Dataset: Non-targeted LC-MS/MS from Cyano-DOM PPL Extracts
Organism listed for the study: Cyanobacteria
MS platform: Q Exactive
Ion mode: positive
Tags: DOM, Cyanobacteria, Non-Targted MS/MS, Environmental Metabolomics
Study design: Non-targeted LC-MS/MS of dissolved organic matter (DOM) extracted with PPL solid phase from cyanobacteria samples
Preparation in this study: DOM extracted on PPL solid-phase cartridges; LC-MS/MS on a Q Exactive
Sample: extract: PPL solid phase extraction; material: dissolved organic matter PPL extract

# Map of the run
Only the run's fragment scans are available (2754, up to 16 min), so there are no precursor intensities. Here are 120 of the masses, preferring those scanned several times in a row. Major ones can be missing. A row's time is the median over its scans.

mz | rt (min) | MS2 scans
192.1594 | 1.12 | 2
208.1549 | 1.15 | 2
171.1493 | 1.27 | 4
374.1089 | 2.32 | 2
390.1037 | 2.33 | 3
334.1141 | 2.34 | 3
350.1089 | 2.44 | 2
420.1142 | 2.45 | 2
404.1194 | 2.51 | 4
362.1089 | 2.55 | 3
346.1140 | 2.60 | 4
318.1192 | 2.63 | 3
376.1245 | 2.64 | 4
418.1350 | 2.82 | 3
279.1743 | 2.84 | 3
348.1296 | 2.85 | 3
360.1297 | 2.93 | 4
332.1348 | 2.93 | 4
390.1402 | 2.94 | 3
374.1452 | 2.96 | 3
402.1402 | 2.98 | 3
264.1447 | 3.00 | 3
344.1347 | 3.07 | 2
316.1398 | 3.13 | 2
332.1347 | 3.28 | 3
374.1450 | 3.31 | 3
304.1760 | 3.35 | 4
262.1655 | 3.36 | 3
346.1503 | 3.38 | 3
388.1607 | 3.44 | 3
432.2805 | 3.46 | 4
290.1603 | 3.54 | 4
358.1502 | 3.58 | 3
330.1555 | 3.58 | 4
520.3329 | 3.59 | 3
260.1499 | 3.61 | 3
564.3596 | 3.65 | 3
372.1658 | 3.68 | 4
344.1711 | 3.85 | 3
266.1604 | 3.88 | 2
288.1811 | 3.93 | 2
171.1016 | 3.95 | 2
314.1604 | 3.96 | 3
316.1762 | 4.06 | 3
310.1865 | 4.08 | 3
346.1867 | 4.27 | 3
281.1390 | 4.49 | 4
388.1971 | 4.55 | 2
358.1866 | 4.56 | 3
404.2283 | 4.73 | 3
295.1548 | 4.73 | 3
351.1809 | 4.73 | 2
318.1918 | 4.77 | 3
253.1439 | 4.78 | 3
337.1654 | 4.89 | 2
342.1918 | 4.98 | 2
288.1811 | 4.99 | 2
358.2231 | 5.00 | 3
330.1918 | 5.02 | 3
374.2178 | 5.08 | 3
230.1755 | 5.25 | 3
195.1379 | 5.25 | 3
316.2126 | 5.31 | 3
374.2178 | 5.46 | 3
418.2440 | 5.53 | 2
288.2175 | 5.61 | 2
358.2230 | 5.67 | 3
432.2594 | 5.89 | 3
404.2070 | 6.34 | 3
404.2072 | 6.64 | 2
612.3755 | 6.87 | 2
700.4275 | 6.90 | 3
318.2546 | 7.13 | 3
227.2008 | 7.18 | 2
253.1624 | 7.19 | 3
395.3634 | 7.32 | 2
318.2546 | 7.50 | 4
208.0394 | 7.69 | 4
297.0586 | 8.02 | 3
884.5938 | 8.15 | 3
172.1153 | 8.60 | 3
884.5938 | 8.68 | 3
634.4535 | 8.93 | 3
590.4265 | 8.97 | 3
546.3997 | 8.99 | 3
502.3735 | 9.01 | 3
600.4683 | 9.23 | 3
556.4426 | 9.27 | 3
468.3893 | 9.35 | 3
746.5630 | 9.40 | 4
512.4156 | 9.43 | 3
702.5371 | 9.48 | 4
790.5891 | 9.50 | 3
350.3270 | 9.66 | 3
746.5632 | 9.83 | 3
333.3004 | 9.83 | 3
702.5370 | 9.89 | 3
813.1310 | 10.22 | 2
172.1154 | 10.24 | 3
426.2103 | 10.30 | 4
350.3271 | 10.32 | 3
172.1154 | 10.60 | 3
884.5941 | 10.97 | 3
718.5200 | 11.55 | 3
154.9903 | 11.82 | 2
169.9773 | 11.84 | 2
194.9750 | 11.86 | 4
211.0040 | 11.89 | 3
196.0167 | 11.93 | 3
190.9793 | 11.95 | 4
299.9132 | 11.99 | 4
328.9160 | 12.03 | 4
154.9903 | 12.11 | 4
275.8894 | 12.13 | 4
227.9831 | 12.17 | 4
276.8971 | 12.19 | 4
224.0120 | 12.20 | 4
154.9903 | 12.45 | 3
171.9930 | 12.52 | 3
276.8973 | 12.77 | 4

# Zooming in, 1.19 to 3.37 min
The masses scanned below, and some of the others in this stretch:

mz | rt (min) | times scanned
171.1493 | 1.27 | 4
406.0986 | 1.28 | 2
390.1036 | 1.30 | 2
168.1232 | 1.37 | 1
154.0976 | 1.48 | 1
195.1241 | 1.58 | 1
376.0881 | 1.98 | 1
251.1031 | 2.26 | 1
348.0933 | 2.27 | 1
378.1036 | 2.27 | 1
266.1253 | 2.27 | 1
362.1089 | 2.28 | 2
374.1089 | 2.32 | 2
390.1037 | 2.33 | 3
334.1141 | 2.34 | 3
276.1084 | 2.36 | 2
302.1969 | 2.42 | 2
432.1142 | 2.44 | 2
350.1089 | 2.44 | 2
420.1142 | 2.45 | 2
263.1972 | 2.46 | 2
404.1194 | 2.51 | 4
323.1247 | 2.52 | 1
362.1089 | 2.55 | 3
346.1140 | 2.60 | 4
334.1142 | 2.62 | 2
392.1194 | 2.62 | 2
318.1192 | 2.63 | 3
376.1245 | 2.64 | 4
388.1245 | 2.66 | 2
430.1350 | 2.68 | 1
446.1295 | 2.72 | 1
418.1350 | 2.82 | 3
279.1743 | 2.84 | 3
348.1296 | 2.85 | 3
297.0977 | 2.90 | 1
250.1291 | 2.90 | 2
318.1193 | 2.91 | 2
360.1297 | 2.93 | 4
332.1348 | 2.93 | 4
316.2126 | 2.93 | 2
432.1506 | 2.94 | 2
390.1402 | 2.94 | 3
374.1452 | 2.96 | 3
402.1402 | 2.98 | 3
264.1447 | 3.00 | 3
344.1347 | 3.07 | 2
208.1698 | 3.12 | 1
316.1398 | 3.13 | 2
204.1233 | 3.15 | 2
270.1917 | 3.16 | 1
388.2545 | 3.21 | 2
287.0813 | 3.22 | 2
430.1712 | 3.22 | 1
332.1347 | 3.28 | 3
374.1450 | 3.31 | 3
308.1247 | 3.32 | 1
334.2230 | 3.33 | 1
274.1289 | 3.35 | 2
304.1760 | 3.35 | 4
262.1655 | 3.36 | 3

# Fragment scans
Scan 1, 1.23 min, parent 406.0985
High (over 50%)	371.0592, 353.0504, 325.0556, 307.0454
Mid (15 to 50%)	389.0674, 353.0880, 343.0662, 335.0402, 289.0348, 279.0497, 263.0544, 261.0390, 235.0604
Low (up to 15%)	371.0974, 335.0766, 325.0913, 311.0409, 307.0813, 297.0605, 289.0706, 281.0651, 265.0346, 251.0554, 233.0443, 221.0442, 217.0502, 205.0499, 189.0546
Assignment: C15H20NO12+; most likely C15H16O12 as [M+NH4]+. No structure assigned. Estimated probability 0.99.
Peak formulas, by exact mass: 189.0546: C11H9O3+; 205.0499: C11H9O4+; 217.0502: C12H9O4+; 221.0442: C11H9O5+; 233.0443: C12H9O5+; 235.0604: C12H11O5+; 251.0554: C12H11O6+; 261.0390: C13H9O6+; 263.0544: C13H11O6+; 265.0346: C12H9O7+; 279.0497: C13H11O7+; 281.0651: C13H13O7+; 289.0348: C14H9O7+; 297.0605: C13H13O8+; 307.0454: C14H11O8+; 311.0409: C13H11O9+; 325.0556: C14H13O9+; 335.0402: C15H11O9+; 343.0662: C14H15O10+ (loss of CH5NO2); 353.0504: C15H13O10+ (loss of 2 H2O + NH3); 371.0592: C15H15O11+ (loss of H2O + NH3)

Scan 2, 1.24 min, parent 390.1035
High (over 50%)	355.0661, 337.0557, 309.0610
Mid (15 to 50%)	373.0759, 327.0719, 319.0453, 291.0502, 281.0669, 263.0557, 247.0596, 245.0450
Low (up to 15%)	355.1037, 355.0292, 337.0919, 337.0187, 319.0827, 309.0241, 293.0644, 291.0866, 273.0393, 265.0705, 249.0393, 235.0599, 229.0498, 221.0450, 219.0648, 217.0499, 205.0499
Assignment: C15H20NO11+; most likely C15H16O11 as [M+NH4]+. No structure assigned. Estimated probability 0.99.
Peak formulas, by exact mass: 205.0499: C11H9O4+; 217.0499: C12H9O4+; 219.0648: C12H11O4+; 221.0450: C11H9O5+; 229.0498: C13H9O4+; 235.0599: C12H11O5+; 245.0450: C13H9O5+; 247.0596: C13H11O5+; 249.0393: C12H9O6+; 263.0557: C13H11O6+; 265.0705: C13H13O6+; 273.0393: C14H9O6+; 281.0669: C13H13O7+; 291.0502: C14H11O7+; 293.0644: C14H13O7+; 309.0241: C13H9O9+; 309.0610: C14H13O8+; 319.0453: C15H11O8+; 327.0719: C14H15O9+ (loss of CH5NO2); 337.0557: C15H13O9+ (loss of 2 H2O + NH3); 355.0661: C15H15O10+ (loss of H2O + NH3); 373.0759: C15H17O11+ (loss of NH3)

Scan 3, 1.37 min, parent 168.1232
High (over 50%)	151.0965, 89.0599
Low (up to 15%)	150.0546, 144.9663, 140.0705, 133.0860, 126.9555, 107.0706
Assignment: [M+NH4]+ of C6H14O4, probably Triethylene glycol, OCCOCCOCCO. Estimated probability 0.81. Class: Organooxygen compounds.
Peak formulas, by exact mass: 89.0599: C4H9O2+; 107.0706: C4H11O3+ (loss of C2H7NO); 133.0860: C6H13O3+ (loss of H2O + NH3); 151.0965: C6H15O4+ (loss of NH3)
Structure candidates for C6H14O4 [M+NH4]+, most likely first: Triethylene glycol, OCCOCCOCCO (0.81); none of these (0.19)

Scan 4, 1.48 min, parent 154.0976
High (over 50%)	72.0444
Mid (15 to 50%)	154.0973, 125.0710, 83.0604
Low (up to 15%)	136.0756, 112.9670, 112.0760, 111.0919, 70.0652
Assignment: The ion is C7H12N3O+. Estimated probability 0.98.
Peak formulas, by exact mass: 70.0652: C4H8N+ (loss of C3H4N2O); 72.0444: C3H6NO+ (loss of C4H6N2); 83.0604: C4H7N2+ (loss of C3H5NO); 111.0919: C6H11N2+ (loss of HNCO); 125.0710: C6H9N2O+ (loss of CH3N); 154.0973: precursor

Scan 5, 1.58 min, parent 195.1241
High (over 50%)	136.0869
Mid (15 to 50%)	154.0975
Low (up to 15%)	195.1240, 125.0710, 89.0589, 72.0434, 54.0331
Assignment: The ion is C9H15N4O+. Estimated probability 0.96.
Peak formulas, by exact mass: 136.0869: C7H10N3+ (loss of C2H5NO); 154.0975: C7H12N3O+ (loss of C2H3N); 195.1240: precursor

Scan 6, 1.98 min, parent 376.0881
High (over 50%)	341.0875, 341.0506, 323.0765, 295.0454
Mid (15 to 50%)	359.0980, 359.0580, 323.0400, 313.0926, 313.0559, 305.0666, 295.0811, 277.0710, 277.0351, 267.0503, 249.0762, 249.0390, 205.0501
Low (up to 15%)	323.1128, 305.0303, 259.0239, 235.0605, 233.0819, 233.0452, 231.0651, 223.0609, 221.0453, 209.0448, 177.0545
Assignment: C14H18NO11+; most likely C14H14O11 as [M+NH4]+. No structure assigned. Estimated probability 0.99.
Peak formulas, by exact mass: 177.0545: C10H9O3+; 205.0501: C11H9O4+; 209.0448: C10H9O5+; 221.0453: C11H9O5+; 223.0609: C11H11O5+; 231.0651: C13H11O4+; 233.0452: C12H9O5+; 233.0819: C13H13O4+; 235.0605: C12H11O5+; 249.0390: C12H9O6+; 249.0762: C13H13O5+; 259.0239: C13H7O6+; 267.0503: C12H11O7+; 277.0351: C13H9O7+; 295.0454: C13H11O8+; 305.0303: C14H9O8+; 313.0559: C13H13O9+ (loss of CH5NO2); 323.0400: C14H11O9+ (loss of 2 H2O + NH3); 341.0506: C14H13O10+ (loss of H2O + NH3)

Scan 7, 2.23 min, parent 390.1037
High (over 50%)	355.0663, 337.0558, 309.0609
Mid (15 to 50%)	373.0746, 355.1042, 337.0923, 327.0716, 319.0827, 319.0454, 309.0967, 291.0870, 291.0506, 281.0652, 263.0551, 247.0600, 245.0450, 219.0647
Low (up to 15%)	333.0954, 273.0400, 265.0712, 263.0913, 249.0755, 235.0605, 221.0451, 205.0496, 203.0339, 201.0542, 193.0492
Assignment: C15H20NO11+; most likely C15H16O11 as [M+NH4]+. No structure assigned. Estimated probability 0.99.
Peak formulas, by exact mass: 193.0492: C10H9O4+; 201.0542: C12H9O3+; 203.0339: C11H7O4+; 205.0496: C11H9O4+; 219.0647: C12H11O4+; 221.0451: C11H9O5+; 235.0605: C12H11O5+; 245.0450: C13H9O5+; 247.0600: C13H11O5+; 249.0755: C13H13O5+; 263.0551: C13H11O6+; 263.0913: C14H15O5+; 265.0712: C13H13O6+; 273.0400: C14H9O6+; 281.0652: C13H13O7+; 291.0506: C14H11O7+; 309.0609: C14H13O8+; 319.0454: C15H11O8+; 327.0716: C14H15O9+ (loss of CH5NO2); 337.0558: C15H13O9+ (loss of 2 H2O + NH3); 355.0663: C15H15O10+ (loss of H2O + NH3); 373.0746: C15H17O11+ (loss of NH3)

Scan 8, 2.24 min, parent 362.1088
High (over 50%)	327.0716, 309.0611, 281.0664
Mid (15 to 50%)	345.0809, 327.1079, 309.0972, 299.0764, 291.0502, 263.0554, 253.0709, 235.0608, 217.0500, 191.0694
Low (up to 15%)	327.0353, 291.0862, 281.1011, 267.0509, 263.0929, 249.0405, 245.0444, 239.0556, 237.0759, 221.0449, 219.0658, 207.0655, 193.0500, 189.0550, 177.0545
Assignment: C14H20NO10+; most likely C14H16O10 as [M+NH4]+. No structure assigned. Estimated probability 0.99.
Peak formulas, by exact mass: 177.0545: C10H9O3+; 189.0550: C11H9O3+; 191.0694: C11H11O3+; 193.0500: C10H9O4+; 207.0655: C11H11O4+; 217.0500: C12H9O4+; 219.0658: C12H11O4+; 221.0449: C11H9O5+; 235.0608: C12H11O5+; 237.0759: C12H13O5+; 239.0556: C11H11O6+; 245.0444: C13H9O5+; 249.0405: C12H9O6+; 253.0709: C12H13O6+; 263.0554: C13H11O6+; 267.0509: C12H11O7+; 281.0664: C13H13O7+; 291.0502: C14H11O7+; 299.0764: C13H15O8+ (loss of CH5NO2); 309.0611: C14H13O8+ (loss of 2 H2O + NH3); 327.0716: C14H15O9+ (loss of H2O + NH3); 345.0809: C14H17O10+ (loss of NH3)

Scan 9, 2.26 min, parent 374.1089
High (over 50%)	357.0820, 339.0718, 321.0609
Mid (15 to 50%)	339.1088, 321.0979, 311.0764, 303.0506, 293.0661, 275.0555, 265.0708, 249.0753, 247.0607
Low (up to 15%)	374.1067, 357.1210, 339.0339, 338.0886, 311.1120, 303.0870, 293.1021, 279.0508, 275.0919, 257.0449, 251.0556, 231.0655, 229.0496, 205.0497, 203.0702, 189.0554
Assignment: C15H20NO10+; most likely C15H16O10 as [M+NH4]+. No structure assigned. Estimated probability 0.98.
Peak formulas, by exact mass: 189.0554: C11H9O3+; 203.0702: C12H11O3+; 205.0497: C11H9O4+; 229.0496: C13H9O4+; 231.0655: C13H11O4+; 247.0607: C13H11O5+; 249.0753: C13H13O5+; 251.0556: C12H11O6+; 257.0449: C14H9O5+; 265.0708: C13H13O6+; 275.0555: C14H11O6+; 279.0508: C13H11O7+; 293.0661: C14H13O7+; 303.0506: C15H11O7+; 311.0764: C14H15O8+ (loss of CH5NO2); 321.0609: C15H13O8+ (loss of 2 H2O + NH3); 338.0886: C15H16NO8+ (loss of 2 H2O); 339.0718: C15H15O9+ (loss of H2O + NH3); 357.0820: C15H17O10+ (loss of NH3); 374.1067: precursor

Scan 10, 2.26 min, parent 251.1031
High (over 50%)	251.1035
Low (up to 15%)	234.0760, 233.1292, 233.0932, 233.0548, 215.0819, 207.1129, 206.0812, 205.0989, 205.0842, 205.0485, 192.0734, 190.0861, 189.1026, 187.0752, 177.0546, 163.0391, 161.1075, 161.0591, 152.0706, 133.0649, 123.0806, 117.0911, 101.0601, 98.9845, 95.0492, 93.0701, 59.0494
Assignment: C12H15N2O4+; most likely C12H14N2O4 as [M+H]+. No structure assigned. Estimated probability 0.86.
Peak formulas, by exact mass: 59.0494: C3H7O+; 93.0701: C7H9+; 95.0492: C6H7O+; 101.0601: C5H9O2+; 123.0806: C8H11O+; 133.0649: C9H9O+; 152.0706: C8H10NO2+ (loss of C4H5NO2); 161.0591: C10H9O2+ (loss of C2H6N2O2); 161.1075: C10H13N2+ (loss of C2H2O4); 163.0391: C9H7O3+ (loss of C3H8N2O); 177.0546: C10H9O3+ (loss of C2H6N2O); 189.1026: C11H13N2O+ (loss of CH2O3); 190.0861: C11H12NO2+ (loss of CH3NO2); 205.0485: C11H9O4+ (loss of CH6N2); 206.0812: C11H12NO3+ (loss of CH3NO); 207.1129: C11H15N2O2+ (loss of CO2); 215.0819: C12H11N2O2+ (loss of 2 H2O); 233.0932: C12H13N2O3+ (loss of H2O); 234.0760: C12H12NO4+ (loss of NH3); 251.1035: precursor

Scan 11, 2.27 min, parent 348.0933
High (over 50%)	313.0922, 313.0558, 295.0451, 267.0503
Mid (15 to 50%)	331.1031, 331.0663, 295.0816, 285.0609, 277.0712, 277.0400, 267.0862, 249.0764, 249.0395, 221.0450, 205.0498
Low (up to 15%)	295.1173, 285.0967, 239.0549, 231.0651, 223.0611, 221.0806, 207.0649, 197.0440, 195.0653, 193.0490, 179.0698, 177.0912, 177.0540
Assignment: C13H18NO10+; most likely C13H14O10 as [M+NH4]+. No structure assigned. Estimated probability 0.99.
Peak formulas, by exact mass: 177.0540: C10H9O3+; 177.0912: C11H13O2+; 179.0698: C10H11O3+; 193.0490: C10H9O4+; 195.0653: C10H11O4+; 197.0440: C9H9O5+; 205.0498: C11H9O4+; 207.0649: C11H11O4+; 221.0450: C11H9O5+; 221.0806: C12H13O4+; 223.0611: C11H11O5+; 239.0549: C11H11O6+; 249.0395: C12H9O6+; 267.0503: C12H11O7+; 285.0609: C12H13O8+ (loss of CH5NO2); 295.0451: C13H11O8+ (loss of 2 H2O + NH3); 313.0558: C13H13O9+ (loss of H2O + NH3); 331.0663: C13H15O10+ (loss of NH3)

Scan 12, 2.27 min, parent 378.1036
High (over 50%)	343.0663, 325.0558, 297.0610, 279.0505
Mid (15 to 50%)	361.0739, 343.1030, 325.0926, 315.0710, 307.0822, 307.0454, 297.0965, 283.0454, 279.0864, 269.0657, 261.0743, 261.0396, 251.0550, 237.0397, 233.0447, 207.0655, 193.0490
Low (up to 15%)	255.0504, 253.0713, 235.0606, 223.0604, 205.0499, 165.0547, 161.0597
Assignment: C14H20NO11+; most likely C14H16O11 as [M+NH4]+. No structure assigned. Estimated probability 1.00.
Peak formulas, by exact mass: 161.0597: C10H9O2+; 165.0547: C9H9O3+; 193.0490: C10H9O4+; 205.0499: C11H9O4+; 207.0655: C11H11O4+; 223.0604: C11H11O5+; 233.0447: C12H9O5+; 235.0606: C12H11O5+; 237.0397: C11H9O6+; 251.0550: C12H11O6+; 253.0713: C12H13O6+; 255.0504: C11H11O7+; 261.0396: C13H9O6+; 269.0657: C12H13O7+; 279.0505: C13H11O7+; 283.0454: C12H11O8+; 297.0610: C13H13O8+; 307.0454: C14H11O8+; 315.0710: C13H15O9+ (loss of CH5NO2); 325.0558: C14H13O9+ (loss of 2 H2O + NH3); 343.0663: C14H15O10+ (loss of H2O + NH3)

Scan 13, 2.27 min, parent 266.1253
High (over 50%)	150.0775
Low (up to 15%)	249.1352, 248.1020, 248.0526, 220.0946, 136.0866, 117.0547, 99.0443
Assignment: C11H16N5O3+; most likely C11H15N5O3 as [M+H]+. No structure assigned. Estimated probability 0.94.
Peak formulas, by exact mass: 99.0443: C5H7O2+; 117.0547: C5H9O3+; 136.0866: C7H10N3+; 150.0775: C6H8N5+
Structure candidates for C11H15N5O3 [M+H]+, most likely first: N6-Methyl-deoxyadenosine, CNc1ncnc2c1ncn2C1CC(O)C(CO)O1 (0.22); none of these (0.78)

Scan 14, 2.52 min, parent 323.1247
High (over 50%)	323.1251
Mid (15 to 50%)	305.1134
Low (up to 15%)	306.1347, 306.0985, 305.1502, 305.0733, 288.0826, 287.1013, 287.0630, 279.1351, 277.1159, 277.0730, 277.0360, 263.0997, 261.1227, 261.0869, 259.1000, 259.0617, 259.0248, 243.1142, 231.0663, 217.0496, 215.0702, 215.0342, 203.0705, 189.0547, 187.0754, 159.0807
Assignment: Best ion formula, uncertain: C15H19N2O6+. Estimated probability 0.57.
Peak formulas, by exact mass: 159.0807: C11H11O+; 187.0754: C12H11O2+; 189.0547: C11H9O3+; 203.0705: C12H11O3+; 215.0342: C12H7O4+; 215.0702: C13H11O3+; 217.0496: C12H9O4+; 231.0663: C13H11O4+ (loss of C2H8N2O2); 243.1142: C14H15N2O2+ (loss of CH4O4); 259.0617: C14H11O5+; 261.0869: C13H13N2O4+ (loss of C2H6O2); 261.1227: C14H17N2O3+ (loss of CH2O3); 279.1351: C14H19N2O4+ (loss of CO2); 287.1013: C15H15N2O4+ (loss of 2 H2O); 305.1134: C15H17N2O5+ (loss of H2O); 306.0985: C15H16NO6+ (loss of NH3); 323.1251: precursor

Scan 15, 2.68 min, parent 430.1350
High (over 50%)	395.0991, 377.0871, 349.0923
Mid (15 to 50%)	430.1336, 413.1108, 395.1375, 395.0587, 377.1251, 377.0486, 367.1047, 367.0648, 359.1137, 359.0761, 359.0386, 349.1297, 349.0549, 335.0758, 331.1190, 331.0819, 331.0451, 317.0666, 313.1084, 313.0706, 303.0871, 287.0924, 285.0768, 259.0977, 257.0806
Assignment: C18H24NO11+; most likely C18H20O11 as [M+NH4]+. No structure assigned. Estimated probability 0.89.
Peak formulas, by exact mass: 257.0806: C15H13O4+; 259.0977: C15H15O4+; 285.0768: C16H13O5+; 287.0924: C16H15O5+; 303.0871: C16H15O6+; 313.0706: C17H13O6+; 317.0666: C16H13O7+; 331.0451: C16H11O8+; 331.0819: C17H15O7+; 335.0758: C16H15O8+; 349.0549: C16H13O9+; 349.0923: C17H17O8+; 359.0761: C18H15O8+; 367.0648: C16H15O10+; 367.1047: C17H19O9+ (loss of CH5NO2); 377.0871: C18H17O9+ (loss of 2 H2O + NH3); 395.0991: C18H19O10+ (loss of H2O + NH3); 413.1108: C18H21O11+ (loss of NH3); 430.1336: precursor

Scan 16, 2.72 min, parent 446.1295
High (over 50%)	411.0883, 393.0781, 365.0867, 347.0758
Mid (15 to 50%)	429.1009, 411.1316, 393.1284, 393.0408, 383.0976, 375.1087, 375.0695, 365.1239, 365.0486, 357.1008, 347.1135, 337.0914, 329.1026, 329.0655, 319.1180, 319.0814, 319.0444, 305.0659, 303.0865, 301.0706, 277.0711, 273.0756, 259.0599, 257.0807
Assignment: Best ion formula, uncertain: C18H24NO12+. Estimated probability 0.64.
Peak formulas, by exact mass: 257.0807: C15H13O4+; 273.0756: C15H13O5+; 277.0711: C14H13O6+; 301.0706: C16H13O6+; 303.0865: C16H15O6+; 305.0659: C15H13O7+; 319.0444: C15H11O8+; 319.0814: C16H15O7+; 319.1180: C17H19O6+; 329.0655: C17H13O7+; 337.0914: C16H17O8+; 347.0758: C17H15O8+; 357.1008: C12H21O12+ (loss of C6H3N); 365.0486: C16H13O10+; 365.0867: C17H17O9+; 375.0695: C18H15O9+; 383.0976: C17H19O10+ (loss of CH5NO2); 393.1284: C15H23NO11+•; 429.1009: C18H21O12+ (loss of NH3)

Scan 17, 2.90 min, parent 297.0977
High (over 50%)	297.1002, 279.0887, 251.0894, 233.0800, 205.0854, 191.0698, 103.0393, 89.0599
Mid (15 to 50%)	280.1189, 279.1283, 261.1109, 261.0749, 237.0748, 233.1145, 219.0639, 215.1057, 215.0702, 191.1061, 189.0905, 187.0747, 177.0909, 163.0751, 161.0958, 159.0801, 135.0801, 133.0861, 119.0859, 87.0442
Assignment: Mass differences fit 2 H2O to 261.0749, CH2O2 + H2O to 233.0800. Small ions: 119.0859 C9H11+, 103.0393 C4H7O3+, 89.0599 C4H9O2+, 87.0442 C4H7O2+. Often a marker: 89.0599 (polyethylene glycol unit); isomers are possible.

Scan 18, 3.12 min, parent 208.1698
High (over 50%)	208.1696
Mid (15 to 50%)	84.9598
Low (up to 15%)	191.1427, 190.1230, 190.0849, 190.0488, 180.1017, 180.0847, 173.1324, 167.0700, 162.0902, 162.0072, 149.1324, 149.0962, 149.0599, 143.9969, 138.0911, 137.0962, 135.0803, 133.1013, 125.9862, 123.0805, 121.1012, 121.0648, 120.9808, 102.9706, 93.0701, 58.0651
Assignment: Best ion formula, uncertain: C13H22NO+. The call may need more than this one scan.

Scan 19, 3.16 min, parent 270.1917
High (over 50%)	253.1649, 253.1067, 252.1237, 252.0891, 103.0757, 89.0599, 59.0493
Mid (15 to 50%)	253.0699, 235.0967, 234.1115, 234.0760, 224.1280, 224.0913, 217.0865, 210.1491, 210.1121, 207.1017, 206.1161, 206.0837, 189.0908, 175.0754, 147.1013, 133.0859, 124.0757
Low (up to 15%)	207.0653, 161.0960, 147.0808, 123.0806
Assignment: [M+NH4]+ of C11H24O6; best candidate, uncertain: 2,5,8,11,14-Pentaoxahexadecan-16-ol, COCCOCCOCCOCCOCCO.

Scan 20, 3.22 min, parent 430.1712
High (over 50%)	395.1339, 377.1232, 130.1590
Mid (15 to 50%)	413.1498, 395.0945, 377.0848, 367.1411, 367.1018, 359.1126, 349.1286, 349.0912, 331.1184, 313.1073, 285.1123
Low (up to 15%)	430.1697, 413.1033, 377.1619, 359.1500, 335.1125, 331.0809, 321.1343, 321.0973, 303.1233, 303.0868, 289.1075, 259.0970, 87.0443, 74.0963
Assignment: Formula candidates: C19H28NO10+ 0.35. Mass differences fit H2O + NH3 to 395.1339. Small ions: 130.1590 C8H20N+, 87.0443 C4H7O2+, 74.0963 C4H12N+.

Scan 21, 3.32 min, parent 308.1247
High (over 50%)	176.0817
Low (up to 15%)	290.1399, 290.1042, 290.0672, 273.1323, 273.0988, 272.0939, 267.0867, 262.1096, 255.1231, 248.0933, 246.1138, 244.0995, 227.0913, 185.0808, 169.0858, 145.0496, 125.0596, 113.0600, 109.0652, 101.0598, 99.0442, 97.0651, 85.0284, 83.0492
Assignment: Formula candidates: C14H18N3O5+ 0.33. Mass differences fit C5H8O4 to 176.0817.

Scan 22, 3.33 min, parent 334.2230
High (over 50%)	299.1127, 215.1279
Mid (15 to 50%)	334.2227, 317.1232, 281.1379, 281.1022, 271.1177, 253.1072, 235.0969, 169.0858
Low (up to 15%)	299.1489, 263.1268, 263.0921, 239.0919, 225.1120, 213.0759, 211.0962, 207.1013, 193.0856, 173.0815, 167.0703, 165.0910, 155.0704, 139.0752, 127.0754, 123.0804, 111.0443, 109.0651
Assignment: Best ion formula, uncertain: C16H32NO6+. This scan alone may not settle the call. Much of the strong signal is not assigned to this ion.

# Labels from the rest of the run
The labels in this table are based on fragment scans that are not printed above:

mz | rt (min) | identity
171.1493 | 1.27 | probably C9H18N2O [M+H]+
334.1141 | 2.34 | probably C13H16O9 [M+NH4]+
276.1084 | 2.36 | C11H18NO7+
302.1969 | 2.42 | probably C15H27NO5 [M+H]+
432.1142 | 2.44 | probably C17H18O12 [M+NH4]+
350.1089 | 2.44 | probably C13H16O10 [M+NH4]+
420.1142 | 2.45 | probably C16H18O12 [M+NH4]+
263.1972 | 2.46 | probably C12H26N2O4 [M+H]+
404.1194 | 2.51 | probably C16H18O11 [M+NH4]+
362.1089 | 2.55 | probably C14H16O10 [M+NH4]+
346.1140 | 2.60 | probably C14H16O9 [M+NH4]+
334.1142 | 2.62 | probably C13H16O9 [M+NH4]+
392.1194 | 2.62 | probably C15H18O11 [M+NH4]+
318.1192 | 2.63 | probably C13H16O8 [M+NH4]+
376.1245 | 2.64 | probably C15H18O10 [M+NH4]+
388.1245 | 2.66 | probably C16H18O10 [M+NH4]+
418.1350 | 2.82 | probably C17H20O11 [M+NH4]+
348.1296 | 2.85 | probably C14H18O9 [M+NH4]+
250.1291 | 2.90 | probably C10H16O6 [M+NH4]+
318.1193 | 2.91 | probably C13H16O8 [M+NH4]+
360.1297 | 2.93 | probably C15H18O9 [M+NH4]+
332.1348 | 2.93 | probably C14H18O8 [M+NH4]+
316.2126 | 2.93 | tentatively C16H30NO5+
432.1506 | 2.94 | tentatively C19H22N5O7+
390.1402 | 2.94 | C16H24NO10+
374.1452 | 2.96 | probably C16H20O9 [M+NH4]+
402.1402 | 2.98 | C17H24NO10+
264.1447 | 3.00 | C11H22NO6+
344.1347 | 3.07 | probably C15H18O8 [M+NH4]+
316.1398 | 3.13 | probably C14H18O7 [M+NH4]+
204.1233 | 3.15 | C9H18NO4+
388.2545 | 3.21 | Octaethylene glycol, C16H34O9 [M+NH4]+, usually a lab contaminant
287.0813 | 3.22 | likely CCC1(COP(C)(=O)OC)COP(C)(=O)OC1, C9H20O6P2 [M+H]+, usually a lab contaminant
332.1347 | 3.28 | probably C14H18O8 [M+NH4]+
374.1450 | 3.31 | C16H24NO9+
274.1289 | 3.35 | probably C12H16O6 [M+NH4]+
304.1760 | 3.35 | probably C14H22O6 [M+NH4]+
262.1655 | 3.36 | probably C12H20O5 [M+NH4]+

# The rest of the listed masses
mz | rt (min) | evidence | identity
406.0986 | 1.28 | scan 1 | probably C15H16O12 [M+NH4]+
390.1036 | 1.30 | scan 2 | probably C15H16O11 [M+NH4]+
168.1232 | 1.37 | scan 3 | likely Triethylene glycol, C6H14O4 [M+NH4]+, usually a lab contaminant
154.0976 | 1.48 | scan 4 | C7H12N3O+
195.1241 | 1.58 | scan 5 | C9H15N4O+
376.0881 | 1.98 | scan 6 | probably C14H14O11 [M+NH4]+
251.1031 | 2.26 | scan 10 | probably C12H14N2O4 [M+H]+
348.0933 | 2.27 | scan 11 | probably C13H14O10 [M+NH4]+
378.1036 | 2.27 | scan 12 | probably C14H16O11 [M+NH4]+
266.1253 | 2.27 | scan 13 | probably C11H15N5O3 [M+H]+
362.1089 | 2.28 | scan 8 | probably C14H16O10 [M+NH4]+
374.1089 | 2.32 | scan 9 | probably C15H16O10 [M+NH4]+
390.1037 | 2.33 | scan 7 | probably C15H16O11 [M+NH4]+
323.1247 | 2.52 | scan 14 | tentatively C15H19N2O6+
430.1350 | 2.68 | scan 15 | probably C18H20O11 [M+NH4]+
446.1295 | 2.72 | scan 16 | tentatively C18H24NO12+
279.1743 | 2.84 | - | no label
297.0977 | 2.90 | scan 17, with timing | probably [M+H-H2O]+ of the molecule that gives 332.1348 (C14H18O8)
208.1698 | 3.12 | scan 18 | tentatively C13H22NO+
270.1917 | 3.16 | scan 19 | tentatively 2,5,8,11,14-Pentaoxahexadecan-16-ol, C11H24O6 [M+NH4]+, usually a lab contaminant
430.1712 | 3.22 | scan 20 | no label
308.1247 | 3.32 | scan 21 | no label
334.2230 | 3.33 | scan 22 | tentatively C16H32NO6+ (the spectrum may be mixed)

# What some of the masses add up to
- At 2.93 min, 2 masses probably come from one molecule, C14H18O8: 332.1348 [M+NH4]+ and 297.0977 [M+H-H2O]+.